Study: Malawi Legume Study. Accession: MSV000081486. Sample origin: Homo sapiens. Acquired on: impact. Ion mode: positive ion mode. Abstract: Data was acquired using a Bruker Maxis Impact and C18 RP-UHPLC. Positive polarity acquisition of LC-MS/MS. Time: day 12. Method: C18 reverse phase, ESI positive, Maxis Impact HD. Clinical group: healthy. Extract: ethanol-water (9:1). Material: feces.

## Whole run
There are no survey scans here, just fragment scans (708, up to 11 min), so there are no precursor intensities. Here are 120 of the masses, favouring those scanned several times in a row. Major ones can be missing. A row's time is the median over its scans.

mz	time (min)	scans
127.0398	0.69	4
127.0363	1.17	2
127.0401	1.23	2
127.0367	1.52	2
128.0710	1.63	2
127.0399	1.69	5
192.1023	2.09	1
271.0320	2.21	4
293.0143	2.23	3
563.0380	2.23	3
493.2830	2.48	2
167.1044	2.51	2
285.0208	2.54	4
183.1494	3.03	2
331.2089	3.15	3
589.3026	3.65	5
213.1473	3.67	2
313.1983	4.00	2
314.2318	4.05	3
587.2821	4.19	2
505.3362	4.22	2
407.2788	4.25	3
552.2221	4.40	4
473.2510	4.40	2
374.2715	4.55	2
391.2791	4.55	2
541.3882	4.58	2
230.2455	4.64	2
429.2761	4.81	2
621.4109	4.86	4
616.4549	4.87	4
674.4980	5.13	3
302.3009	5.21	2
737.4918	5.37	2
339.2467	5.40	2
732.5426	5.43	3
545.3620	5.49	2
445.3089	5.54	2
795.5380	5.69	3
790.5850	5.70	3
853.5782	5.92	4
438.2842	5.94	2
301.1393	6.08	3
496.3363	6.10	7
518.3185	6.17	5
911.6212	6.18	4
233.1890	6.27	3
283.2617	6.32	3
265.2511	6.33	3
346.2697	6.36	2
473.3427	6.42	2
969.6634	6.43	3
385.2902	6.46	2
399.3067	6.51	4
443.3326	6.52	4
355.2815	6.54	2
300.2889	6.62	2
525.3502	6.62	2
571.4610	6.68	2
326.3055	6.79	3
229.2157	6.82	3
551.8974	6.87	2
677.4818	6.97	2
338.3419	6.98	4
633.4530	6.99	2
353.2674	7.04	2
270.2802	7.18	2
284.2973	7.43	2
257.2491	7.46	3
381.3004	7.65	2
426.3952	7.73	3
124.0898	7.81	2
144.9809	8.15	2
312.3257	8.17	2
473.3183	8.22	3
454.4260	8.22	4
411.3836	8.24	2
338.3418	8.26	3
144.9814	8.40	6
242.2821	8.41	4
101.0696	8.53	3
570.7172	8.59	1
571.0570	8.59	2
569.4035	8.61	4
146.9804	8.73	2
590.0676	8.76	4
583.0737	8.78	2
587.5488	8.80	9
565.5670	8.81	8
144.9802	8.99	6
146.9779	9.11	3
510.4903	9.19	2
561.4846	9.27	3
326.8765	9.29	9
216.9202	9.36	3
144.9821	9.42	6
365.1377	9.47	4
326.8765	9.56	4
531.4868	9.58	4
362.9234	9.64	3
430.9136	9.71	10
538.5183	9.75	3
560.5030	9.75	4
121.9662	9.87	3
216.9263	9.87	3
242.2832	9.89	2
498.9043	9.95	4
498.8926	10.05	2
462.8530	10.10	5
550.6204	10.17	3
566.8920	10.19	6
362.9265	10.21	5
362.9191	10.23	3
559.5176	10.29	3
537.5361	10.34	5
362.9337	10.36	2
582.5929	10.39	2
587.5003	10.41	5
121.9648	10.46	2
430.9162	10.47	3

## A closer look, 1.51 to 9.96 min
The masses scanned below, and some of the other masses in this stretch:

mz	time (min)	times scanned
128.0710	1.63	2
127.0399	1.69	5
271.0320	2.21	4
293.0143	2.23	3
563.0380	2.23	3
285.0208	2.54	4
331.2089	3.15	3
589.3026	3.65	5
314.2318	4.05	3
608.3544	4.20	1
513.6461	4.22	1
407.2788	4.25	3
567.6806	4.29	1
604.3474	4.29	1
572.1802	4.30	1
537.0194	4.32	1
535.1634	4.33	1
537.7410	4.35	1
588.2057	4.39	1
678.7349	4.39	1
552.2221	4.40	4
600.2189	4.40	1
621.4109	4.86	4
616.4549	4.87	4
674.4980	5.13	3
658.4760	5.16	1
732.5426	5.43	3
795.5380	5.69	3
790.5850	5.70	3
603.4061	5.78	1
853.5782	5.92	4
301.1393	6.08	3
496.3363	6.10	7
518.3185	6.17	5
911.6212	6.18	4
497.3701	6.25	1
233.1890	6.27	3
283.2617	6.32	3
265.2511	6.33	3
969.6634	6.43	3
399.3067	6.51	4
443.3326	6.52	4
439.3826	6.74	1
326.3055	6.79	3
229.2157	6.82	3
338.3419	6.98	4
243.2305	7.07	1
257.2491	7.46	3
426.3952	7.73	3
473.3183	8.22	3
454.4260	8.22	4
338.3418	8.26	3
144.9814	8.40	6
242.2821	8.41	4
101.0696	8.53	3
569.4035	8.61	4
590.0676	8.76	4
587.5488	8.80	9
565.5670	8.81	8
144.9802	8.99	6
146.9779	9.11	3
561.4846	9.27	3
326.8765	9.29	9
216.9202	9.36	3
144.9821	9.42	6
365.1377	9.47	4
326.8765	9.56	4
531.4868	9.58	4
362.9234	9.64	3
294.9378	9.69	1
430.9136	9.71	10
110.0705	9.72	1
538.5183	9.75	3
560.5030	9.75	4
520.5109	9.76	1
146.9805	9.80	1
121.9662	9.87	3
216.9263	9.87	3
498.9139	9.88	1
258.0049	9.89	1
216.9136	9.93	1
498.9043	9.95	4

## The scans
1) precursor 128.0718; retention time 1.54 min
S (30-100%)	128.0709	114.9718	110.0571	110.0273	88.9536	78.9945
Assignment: Best ion formula, uncertain: C6H10NO2+. A better scan would help confirm this.

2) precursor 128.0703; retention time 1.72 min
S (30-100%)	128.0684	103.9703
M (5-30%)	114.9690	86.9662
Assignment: Best ion formula, uncertain: C6H10NO2+.

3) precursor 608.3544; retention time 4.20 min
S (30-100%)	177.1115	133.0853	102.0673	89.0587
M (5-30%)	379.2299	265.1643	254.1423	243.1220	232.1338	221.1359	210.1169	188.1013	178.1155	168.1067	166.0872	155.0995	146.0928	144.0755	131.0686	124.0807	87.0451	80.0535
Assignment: Small ions: 89.0587 C4H9O2+, 87.0451 C4H7O2+. No confident formula. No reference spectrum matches.

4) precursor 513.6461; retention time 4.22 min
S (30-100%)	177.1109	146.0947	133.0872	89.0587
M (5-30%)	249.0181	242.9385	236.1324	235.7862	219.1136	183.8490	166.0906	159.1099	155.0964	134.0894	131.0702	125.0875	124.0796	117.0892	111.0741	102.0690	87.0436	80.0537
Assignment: Small ions: 89.0587 C4H9O2+, 87.0436 C4H7O2+. No confident formula. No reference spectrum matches.

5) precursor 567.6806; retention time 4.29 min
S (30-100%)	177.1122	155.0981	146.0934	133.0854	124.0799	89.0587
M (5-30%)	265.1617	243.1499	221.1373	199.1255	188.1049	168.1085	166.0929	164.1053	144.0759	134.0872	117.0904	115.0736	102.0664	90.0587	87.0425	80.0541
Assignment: Small ions: 144.0759 C5H10N3O2+, 89.0587 C4H9O2+. No confident formula. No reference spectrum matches.

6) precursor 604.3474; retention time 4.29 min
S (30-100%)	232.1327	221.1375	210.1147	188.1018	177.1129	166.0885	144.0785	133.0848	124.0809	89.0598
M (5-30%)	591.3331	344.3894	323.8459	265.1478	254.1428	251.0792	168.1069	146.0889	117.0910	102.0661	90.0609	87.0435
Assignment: Small ions: 89.0598 C4H9O2+, 87.0435 C4H7O2+. No confident formula. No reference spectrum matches.

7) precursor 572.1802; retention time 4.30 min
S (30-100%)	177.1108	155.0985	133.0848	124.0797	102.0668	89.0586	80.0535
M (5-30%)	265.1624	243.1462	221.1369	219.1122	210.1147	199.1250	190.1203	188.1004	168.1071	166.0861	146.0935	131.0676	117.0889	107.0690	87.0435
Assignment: Small ions: 107.0690 C4H11O3+, 89.0586 C4H9O2+, 87.0435 C4H7O2+. No confident formula. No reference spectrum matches.

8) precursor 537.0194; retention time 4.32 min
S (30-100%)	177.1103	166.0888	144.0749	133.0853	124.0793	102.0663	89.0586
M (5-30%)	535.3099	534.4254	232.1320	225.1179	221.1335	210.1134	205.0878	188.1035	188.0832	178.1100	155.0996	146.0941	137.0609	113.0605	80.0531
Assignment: Small ions: 137.0609 C8H9O2+, 113.0605 C6H9O2+, 89.0586 C4H9O2+. No confident formula. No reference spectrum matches.

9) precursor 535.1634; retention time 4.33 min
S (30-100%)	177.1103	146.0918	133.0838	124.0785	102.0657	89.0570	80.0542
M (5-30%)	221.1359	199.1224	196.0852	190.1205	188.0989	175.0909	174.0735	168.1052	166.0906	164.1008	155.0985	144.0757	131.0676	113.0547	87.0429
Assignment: Small ions: 146.0918 C5H12N3O2+, 144.0757 C5H10N3O2+, 87.0429 C4H7O2+. No confident formula. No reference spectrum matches.

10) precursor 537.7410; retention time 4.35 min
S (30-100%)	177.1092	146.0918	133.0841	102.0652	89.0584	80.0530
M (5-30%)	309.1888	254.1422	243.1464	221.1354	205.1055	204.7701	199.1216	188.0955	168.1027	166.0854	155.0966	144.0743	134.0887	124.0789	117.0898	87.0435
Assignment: Small ions: 146.0918 C5H12N3O2+, 102.0652 C3H8N3O+, 87.0435 C4H7O2+. No confident formula. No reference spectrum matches.

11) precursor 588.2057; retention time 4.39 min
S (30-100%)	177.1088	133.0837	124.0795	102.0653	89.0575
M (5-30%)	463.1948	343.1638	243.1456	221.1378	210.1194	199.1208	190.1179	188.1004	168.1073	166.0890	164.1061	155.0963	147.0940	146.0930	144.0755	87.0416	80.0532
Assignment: Small ions: 144.0755 C5H10N3O2+, 102.0653 C3H8N3O+. No confident formula. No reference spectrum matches.

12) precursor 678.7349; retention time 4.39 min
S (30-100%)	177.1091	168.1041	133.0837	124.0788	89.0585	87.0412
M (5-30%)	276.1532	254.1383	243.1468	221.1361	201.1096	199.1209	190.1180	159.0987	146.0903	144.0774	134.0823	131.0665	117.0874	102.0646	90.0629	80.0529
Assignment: Small ions: 89.0585 C4H9O2+. No confident formula. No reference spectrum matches.

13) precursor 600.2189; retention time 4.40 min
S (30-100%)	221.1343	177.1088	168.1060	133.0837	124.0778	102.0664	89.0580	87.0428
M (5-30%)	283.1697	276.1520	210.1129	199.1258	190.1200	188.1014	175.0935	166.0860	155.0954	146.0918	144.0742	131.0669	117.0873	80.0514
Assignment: Small ions: 146.0918 C5H12N3O2+, 87.0428 C4H7O2+. No confident formula. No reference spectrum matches.

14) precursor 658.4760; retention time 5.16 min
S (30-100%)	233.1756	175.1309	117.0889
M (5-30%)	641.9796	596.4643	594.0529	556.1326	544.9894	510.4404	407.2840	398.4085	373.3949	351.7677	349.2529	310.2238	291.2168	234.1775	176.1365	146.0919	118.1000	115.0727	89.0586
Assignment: Best ion formula, uncertain: C32H68NO12+. This spectrum alone may not be enough to confirm it. Some main peaks are unassigned, so the spectrum may be mixed.

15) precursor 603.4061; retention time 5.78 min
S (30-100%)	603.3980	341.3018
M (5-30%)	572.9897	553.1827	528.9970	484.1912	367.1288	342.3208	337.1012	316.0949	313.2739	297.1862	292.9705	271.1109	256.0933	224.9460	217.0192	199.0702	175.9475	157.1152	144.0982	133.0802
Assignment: No confident formula. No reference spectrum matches.

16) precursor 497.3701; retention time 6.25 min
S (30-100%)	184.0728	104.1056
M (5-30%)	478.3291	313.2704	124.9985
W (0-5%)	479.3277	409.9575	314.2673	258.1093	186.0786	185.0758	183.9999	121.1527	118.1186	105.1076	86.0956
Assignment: Best ion formula, uncertain: C24H54N2O6P+. This ion alone may not settle the call.
Peak formulas, by exact mass:
- m/z 86.0956 C5H12N+
- m/z 184.0728 C5H15NO4P+
- m/z 258.1093 C8H21NO6P+

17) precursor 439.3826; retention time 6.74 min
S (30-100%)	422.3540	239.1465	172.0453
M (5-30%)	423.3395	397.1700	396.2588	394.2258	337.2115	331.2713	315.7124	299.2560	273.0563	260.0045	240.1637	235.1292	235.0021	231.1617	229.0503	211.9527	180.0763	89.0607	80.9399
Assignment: Losses from the precursor: NH3 to 422.3540. Small ions: 89.0607 C4H9O2+. No confident formula. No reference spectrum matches.

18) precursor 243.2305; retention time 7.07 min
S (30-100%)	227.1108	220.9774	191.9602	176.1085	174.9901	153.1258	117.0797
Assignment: Best ion formula, uncertain: C15H31O2+. A better scan would help confirm this.

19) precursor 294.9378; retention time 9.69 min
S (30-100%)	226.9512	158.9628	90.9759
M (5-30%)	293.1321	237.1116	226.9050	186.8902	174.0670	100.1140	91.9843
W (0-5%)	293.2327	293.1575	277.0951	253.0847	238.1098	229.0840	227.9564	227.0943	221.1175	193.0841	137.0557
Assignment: Likely salt cluster ion.

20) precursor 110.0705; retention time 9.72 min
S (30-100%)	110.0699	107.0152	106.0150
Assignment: Best ion formula, uncertain: C5H8N3+. A better scan would help confirm this.

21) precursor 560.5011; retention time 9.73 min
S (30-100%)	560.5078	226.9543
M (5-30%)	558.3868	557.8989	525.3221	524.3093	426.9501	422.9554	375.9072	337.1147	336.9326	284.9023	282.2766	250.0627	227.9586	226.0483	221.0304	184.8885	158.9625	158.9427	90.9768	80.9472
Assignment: Best ion formula, uncertain: C36H66NO3+. A better scan would help confirm this.

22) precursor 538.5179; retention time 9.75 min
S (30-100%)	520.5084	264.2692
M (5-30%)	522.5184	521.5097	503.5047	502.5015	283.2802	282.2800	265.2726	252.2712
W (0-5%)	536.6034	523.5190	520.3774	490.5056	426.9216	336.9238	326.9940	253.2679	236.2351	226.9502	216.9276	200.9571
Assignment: Lipid: Cer 18:1;O2/16:0 (C34H67NO3, [M+H]+). Double-bond positions are not determined.
Peak formulas, by exact mass:
- m/z 264.2692 C18H34N+
- m/z 282.2800 C18H36NO+
- m/z 502.5015 C34H64NO+ loss of 2 H2O
- m/z 520.5084 C34H66NO2+ loss of H2O

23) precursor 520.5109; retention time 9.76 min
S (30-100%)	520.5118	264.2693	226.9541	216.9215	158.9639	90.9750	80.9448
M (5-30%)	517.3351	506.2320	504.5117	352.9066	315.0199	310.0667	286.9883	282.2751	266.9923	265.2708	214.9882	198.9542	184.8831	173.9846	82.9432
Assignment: Best ion formula, uncertain: C34H66NO2+. Some main peaks are unassigned, so the spectrum may be mixed.

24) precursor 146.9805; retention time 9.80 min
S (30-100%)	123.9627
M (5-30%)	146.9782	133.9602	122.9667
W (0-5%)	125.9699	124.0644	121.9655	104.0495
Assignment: Likely inorganic or metal-containing ion.

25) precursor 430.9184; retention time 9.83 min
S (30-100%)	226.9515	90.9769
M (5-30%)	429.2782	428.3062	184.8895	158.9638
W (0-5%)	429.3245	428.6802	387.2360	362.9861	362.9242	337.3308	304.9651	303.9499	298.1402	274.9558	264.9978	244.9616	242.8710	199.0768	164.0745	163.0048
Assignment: Likely inorganic or metal-containing ion.

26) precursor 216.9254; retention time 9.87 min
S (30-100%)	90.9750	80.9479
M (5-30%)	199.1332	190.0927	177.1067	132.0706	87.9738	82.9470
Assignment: Reads as salt cluster ion (C2O2ClF3Na3+). A better scan would help confirm this.

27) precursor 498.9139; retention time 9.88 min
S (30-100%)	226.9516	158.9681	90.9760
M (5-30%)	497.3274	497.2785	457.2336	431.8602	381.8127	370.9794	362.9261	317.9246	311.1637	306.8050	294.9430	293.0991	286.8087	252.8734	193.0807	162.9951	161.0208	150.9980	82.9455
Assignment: Likely inorganic or metal-containing ion. A better scan would help confirm this.

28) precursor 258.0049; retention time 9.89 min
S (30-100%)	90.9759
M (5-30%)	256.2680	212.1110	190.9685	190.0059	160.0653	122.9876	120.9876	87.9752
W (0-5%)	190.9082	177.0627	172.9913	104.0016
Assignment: Likely inorganic or metal-containing ion.

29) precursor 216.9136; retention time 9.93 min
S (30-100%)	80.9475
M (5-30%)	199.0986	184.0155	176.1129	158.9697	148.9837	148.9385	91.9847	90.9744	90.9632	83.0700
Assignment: Likely inorganic or metal-containing ion. A better scan would help confirm this.

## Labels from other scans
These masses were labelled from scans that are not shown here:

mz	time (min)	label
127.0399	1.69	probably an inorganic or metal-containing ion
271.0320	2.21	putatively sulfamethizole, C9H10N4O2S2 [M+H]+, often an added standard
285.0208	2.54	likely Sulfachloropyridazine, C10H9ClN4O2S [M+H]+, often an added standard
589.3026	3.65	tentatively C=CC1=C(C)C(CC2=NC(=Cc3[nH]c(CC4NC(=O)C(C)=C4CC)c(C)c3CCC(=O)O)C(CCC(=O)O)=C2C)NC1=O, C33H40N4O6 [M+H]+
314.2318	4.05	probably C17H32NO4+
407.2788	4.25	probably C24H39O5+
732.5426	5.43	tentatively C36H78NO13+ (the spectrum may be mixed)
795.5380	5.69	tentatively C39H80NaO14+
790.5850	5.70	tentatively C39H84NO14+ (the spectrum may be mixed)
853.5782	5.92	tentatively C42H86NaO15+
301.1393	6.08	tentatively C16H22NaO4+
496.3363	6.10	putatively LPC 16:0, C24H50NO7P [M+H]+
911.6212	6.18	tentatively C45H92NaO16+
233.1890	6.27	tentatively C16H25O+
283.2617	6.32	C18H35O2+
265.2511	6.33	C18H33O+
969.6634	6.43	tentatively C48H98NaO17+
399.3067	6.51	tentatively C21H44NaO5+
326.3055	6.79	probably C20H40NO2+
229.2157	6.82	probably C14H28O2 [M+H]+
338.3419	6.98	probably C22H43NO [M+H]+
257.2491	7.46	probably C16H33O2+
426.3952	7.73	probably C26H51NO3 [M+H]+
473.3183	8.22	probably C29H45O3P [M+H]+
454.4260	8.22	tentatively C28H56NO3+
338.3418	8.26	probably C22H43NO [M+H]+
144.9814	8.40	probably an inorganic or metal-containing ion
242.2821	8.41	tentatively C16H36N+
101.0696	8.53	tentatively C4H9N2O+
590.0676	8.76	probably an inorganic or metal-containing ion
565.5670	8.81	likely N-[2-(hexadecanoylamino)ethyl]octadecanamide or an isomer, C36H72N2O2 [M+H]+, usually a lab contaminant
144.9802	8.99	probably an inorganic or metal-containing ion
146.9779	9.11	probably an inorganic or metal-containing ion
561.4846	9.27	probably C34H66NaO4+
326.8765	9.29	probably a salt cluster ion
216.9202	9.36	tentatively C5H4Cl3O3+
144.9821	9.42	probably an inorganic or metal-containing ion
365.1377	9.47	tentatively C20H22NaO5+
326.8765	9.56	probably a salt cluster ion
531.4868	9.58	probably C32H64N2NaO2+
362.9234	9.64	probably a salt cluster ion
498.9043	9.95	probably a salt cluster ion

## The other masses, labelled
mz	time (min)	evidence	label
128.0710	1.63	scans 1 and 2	tentatively C6H10NO2+
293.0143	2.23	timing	probably [M+Na]+ of the molecule that gives 271.0320 (putatively sulfamethizole), often an added standard
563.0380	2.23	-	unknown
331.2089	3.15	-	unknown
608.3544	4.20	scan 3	unknown
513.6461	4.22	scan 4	unknown
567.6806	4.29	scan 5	unknown
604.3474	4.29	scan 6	unknown
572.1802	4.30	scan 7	unknown
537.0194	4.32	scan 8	unknown
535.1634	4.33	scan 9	unknown
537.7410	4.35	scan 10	unknown
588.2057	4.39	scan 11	unknown
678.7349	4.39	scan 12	unknown
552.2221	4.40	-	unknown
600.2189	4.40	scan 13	unknown
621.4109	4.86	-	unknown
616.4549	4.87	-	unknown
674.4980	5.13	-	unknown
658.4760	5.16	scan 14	tentatively C32H68NO12+ (the spectrum may be mixed)
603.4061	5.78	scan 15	unknown
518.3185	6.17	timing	probably [M+Na]+ of the molecule that gives 496.3363 (putatively LPC 16:0)
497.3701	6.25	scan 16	tentatively C24H54N2O6P+
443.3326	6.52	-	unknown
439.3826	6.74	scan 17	unknown
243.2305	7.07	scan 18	tentatively C15H31O2+
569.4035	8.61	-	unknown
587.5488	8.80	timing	probably [M+Na]+ of the molecule that gives 565.5670 (likely N-[2-(hexadecanoylamino)ethyl]octadecanamide or an isomer), usually a lab contaminant
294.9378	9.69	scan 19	probably a salt cluster ion
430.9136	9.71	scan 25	probably an inorganic or metal-containing ion
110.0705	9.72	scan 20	tentatively C5H8N3+
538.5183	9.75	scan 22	Cer 18:1;O2/16:0, C34H67NO3 [M+H]+
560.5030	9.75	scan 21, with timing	tentatively C36H66NO3+, though it may just be [M+Na]+ of the molecule that gives 538.5183 (Cer 18:1;O2/16:0)
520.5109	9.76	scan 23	tentatively C34H66NO2+ (the spectrum may be mixed)
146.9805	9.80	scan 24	probably an inorganic or metal-containing ion
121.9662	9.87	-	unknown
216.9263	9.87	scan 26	probably a salt cluster ion
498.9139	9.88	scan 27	probably an inorganic or metal-containing ion
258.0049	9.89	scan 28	probably an inorganic or metal-containing ion
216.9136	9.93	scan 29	probably an inorganic or metal-containing ion

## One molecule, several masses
- At 2.21 min, 2 masses probably come from one molecule, putatively sulfamethizole (C9H10N4O2S2), often an added standard: 271.0320 [M+H]+ and 293.0143 [M+Na]+.
- At 6.10 min, 2 masses probably come from one molecule, putatively LPC 16:0 (C24H50NO7P): 496.3363 [M+H]+ and 518.3185 [M+Na]+.
- At 8.81 min, 2 masses probably come from one molecule, likely N-[2-(hexadecanoylamino)ethyl]octadecanamide or an isomer (C36H72N2O2), usually a lab contaminant: 565.5670 [M+H]+ and 587.5488 [M+Na]+.